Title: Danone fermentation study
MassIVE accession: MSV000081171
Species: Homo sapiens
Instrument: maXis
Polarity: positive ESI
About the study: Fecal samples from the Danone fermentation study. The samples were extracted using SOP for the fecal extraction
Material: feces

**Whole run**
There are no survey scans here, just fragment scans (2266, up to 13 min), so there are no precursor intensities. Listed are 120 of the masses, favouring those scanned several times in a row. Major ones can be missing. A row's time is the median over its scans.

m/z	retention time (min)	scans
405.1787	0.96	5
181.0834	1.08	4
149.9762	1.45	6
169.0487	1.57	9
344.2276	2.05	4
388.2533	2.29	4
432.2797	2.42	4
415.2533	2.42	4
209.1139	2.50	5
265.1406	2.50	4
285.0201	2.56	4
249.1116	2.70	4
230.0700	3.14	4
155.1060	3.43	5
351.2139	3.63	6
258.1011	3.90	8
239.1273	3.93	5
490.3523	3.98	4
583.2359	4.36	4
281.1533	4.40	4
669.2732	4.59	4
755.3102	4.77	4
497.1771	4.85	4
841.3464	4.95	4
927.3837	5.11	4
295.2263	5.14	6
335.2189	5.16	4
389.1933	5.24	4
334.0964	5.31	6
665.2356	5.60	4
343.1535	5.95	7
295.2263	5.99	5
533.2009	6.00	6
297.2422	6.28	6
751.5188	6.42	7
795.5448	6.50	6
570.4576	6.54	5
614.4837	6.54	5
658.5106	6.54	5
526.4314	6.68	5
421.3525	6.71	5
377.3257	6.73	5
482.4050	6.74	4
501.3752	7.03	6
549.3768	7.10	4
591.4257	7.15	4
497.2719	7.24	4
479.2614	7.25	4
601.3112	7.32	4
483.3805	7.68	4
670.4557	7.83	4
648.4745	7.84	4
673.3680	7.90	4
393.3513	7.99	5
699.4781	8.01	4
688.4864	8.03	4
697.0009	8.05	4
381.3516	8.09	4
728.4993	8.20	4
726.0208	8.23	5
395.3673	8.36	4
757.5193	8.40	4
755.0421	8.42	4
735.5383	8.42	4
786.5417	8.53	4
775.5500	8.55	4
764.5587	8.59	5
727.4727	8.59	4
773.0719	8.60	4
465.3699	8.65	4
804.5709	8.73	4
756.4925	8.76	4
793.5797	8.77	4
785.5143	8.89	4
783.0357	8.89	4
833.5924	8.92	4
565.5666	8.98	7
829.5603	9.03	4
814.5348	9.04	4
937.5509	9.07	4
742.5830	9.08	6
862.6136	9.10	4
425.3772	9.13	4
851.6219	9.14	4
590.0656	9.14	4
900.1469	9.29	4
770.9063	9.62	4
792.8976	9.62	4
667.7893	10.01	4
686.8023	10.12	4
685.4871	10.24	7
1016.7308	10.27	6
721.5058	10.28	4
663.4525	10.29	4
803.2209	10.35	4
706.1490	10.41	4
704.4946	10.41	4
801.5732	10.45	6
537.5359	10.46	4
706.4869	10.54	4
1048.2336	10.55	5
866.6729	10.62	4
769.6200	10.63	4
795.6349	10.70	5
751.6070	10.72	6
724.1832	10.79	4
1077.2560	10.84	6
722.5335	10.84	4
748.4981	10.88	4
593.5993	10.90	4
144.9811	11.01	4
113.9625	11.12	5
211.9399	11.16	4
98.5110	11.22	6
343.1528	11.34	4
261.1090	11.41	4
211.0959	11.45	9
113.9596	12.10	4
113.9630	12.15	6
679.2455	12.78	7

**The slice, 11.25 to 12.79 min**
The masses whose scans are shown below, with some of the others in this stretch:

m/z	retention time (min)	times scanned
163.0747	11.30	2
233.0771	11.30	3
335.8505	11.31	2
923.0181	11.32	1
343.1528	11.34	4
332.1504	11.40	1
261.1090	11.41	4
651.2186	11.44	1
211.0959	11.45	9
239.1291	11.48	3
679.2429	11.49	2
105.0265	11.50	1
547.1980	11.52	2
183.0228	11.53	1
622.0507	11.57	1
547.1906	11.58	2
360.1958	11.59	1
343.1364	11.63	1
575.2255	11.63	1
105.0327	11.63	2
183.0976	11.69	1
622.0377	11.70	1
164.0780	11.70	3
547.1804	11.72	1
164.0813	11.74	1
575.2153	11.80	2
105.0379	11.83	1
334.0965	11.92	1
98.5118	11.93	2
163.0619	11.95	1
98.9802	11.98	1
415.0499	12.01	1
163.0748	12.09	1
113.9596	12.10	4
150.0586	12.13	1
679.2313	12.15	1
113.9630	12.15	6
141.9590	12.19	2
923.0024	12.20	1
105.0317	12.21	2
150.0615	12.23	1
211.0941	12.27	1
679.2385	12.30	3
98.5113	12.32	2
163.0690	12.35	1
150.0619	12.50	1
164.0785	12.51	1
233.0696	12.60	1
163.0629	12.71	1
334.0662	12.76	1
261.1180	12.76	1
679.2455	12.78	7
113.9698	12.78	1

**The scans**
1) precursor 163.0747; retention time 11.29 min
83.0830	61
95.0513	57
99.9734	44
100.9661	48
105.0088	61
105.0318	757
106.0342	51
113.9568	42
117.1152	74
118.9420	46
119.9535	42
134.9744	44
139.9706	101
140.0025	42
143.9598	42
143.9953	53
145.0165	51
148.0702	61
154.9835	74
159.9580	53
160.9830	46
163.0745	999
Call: Composition C10H11O2+; not identified further. This scan alone may not settle the call.

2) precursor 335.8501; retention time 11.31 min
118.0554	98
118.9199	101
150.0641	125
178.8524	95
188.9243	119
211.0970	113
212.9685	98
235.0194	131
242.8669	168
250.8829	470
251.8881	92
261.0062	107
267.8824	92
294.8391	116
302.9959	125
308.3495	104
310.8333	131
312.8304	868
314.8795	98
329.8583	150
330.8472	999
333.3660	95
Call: Likely inorganic or metal-containing ion.

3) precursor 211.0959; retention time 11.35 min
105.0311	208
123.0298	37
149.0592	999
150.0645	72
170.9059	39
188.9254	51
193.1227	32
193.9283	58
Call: [M+H]+ of C11H14O4, probably 2-(2-Hydroxyethoxy)ethyl benzoate, O=C(OCCOCCO)c1ccccc1. Likely class: Benzene and substituted derivatives. This scan alone may not settle the call.
Candidates for C11H14O4 [M+H]+, with the chance of each:
- 2-(2-Hydroxyethoxy)ethyl benzoate, O=C(OCCOCCO)c1ccccc1, p=72%
- not listed, p=28%
Fragment ions:
- 149.0592 = C9H9O2+ (piece *CCOC(=O)c1ccccc1)

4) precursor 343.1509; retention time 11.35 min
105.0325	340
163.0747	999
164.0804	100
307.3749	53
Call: No formula scored well. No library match.

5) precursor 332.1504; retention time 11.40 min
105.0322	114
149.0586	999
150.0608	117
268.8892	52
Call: [M+NH4]+ of C18H18O5, probably Diethylene glycol dibenzoate, O=C(OCCOCCOC(=O)c1ccccc1)c1ccccc1. Likely class: Benzene and substituted derivatives. This scan alone may not settle the call.
Candidates for C18H18O5 [M+NH4]+, with the chance of each:
- Diethylene glycol dibenzoate, O=C(OCCOCCOC(=O)c1ccccc1)c1ccccc1, p=85%
- not listed, p=15%
Fragment ions:
- 149.0586 = C9H9O2+ (piece *CCOC(=O)c1ccccc1)

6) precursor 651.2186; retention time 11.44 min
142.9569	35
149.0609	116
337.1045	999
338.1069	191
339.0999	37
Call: Composition C36H36NaO10+; not identified further. This scan alone may not settle the call.
Fragment ions:
- 337.1045 = C18H18NaO5+

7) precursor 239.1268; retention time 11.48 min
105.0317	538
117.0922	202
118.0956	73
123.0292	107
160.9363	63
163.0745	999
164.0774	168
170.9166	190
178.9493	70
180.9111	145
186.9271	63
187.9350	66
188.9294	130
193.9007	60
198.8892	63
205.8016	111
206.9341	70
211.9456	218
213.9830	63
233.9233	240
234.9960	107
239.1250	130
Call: Composition C13H19O4+; not identified further. This scan alone may not settle the call. Some main peaks are unassigned, so the spectrum may be mixed.

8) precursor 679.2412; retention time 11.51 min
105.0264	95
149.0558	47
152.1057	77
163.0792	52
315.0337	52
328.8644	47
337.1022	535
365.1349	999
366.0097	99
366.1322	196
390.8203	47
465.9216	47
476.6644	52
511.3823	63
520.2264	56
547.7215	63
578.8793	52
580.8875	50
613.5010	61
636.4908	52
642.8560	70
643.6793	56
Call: Tentative composition C35H35N8O5S+. This scan alone may not settle the call.
Candidates for C35H34N8O5S [M+H]+, with the chance of each:
- [C-]#[N+]C(=Cc1cc2c(s1)-c1ccc(N(C)CCOC(=O)NCc3ccc(COc4nc(N)nc5nc[nH]c45)cc3)cc1C2(C)C)C(=O)OC, p=13%
- COC(=O)C(C#N)=Cc1cc2c(s1)-c1ccc(N(C)CCOC(=O)NCc3ccc(COc4nc(N)nc5nc[nH]c45)cc3)cc1C2(C)C, p=8%
- not listed, p=79%
Fragment ions:
- 163.0792 = C7H15O2S+
- 149.0558 = C4H9N2O4+

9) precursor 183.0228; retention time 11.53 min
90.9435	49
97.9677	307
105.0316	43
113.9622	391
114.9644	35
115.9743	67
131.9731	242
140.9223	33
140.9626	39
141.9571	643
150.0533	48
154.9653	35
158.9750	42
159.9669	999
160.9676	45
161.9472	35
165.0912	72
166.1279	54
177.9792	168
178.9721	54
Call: Likely inorganic or metal-containing ion.

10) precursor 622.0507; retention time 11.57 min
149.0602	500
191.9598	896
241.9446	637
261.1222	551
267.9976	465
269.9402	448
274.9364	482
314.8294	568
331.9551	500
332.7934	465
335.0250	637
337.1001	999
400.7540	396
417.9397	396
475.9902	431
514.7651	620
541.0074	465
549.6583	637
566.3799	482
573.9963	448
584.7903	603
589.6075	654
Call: Likely inorganic or metal-containing ion.

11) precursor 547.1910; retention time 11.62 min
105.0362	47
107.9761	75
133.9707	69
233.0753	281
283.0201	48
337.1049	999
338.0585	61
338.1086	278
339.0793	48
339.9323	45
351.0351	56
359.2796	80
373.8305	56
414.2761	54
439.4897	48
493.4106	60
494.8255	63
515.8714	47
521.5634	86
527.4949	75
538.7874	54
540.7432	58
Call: Tentative composition C30H31N2O6S+. This scan alone may not settle the call.
Fragment ions:
- 339.0793 = C18H15N2O3S+
- 105.0362 = C4H9OS+

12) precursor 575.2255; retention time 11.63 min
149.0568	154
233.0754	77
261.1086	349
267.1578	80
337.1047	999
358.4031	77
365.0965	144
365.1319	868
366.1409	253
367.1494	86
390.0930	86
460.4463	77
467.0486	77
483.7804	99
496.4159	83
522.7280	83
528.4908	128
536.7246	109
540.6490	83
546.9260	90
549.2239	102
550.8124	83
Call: Tentative composition C31H36NaO9+.

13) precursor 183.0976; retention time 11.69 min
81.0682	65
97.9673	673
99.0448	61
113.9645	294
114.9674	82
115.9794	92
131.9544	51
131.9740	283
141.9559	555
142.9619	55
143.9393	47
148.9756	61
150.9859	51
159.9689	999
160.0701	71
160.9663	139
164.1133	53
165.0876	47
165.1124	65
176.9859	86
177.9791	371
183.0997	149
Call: Likely inorganic or metal-containing ion.

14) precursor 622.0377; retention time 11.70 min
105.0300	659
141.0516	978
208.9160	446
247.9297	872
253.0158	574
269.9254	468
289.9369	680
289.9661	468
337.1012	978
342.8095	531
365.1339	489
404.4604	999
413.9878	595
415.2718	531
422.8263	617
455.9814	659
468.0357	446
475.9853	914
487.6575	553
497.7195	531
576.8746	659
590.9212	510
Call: Likely inorganic or metal-containing ion.

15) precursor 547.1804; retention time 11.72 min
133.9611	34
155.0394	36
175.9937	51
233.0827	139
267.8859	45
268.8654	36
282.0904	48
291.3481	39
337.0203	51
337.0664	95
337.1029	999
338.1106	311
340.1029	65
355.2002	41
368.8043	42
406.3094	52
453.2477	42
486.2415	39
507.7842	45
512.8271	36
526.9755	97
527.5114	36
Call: Tentative composition C27H31O12+. This scan alone may not settle the call. Some main peaks are unassigned, so the spectrum may be mixed.

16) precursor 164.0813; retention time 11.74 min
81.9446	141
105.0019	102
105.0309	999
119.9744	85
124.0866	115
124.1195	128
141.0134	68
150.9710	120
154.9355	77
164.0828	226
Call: Composition C8H10N3O+; not identified further. This scan alone may not settle the call.

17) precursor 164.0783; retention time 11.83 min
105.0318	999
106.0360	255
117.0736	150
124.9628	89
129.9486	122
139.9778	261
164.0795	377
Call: Tentative composition C10H11O2+. What was isolated is the M+1 isotope of that ion.

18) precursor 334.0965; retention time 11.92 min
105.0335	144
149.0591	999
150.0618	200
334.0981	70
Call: No formula scored well. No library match.

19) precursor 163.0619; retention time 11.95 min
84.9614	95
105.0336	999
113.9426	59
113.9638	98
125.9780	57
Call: Tentative composition C7H7N4O+.

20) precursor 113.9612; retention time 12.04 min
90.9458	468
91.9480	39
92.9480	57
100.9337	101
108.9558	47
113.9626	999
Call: Likely inorganic or metal-containing ion.

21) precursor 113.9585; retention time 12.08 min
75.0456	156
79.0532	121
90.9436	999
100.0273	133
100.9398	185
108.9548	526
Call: Likely inorganic or metal-containing ion.

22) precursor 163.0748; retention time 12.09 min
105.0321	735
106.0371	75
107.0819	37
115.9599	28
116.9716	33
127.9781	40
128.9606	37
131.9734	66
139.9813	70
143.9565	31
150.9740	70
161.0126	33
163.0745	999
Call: Composition C10H11O2+; not identified further. This scan alone may not settle the call.

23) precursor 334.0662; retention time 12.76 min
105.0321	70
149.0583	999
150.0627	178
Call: Tentative formulas, best first: C14H12N3O7+, score 0.36. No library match.

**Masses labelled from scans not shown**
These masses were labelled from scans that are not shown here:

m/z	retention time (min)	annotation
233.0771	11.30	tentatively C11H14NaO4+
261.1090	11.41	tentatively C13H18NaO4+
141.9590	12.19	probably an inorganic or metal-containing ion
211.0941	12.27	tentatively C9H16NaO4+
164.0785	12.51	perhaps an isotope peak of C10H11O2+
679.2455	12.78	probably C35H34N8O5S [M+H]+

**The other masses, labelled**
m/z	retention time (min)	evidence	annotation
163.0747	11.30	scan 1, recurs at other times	probably C10H11O2+ (perhaps background, or a peak's tail)
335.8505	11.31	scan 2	probably an inorganic or metal-containing ion
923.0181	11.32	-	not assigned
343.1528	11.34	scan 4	not assigned
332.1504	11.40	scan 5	likely Diethylene glycol dibenzoate, C18H18O5 [M+NH4]+, usually a lab contaminant
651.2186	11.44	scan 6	probably C36H36NaO10+
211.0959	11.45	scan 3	likely 2-(2-Hydroxyethoxy)ethyl benzoate, C11H14O4 [M+H]+, usually a lab contaminant
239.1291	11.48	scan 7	probably C13H19O4+ (the spectrum may be mixed)
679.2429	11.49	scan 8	tentatively C35H35N8O5S+
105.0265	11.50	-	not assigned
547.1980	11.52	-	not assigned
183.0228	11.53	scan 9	probably an inorganic or metal-containing ion
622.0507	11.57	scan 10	probably an inorganic or metal-containing ion
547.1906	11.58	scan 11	tentatively C30H31N2O6S+
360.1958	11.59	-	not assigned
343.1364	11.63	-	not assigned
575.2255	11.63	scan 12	tentatively C31H36NaO9+
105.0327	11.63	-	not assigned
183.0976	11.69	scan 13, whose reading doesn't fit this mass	not assigned
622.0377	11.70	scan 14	probably an inorganic or metal-containing ion
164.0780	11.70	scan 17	perhaps an isotope peak of C10H11O2+
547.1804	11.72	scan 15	tentatively C27H31O12+ (the spectrum may be mixed)
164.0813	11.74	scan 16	probably C8H10N3O+
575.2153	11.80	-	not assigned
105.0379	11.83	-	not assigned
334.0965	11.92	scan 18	not assigned
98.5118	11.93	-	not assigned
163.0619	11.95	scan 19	tentatively C7H7N4O+
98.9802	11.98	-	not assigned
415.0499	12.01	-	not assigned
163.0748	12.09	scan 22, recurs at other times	probably C10H11O2+ (perhaps background, or a peak's tail)
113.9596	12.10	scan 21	probably an inorganic or metal-containing ion
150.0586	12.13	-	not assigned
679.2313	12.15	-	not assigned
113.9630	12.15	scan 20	probably an inorganic or metal-containing ion
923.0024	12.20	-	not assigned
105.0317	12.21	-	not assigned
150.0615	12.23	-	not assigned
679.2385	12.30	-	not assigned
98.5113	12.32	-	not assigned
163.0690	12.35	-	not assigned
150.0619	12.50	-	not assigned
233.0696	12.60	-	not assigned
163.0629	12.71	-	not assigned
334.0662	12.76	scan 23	not assigned
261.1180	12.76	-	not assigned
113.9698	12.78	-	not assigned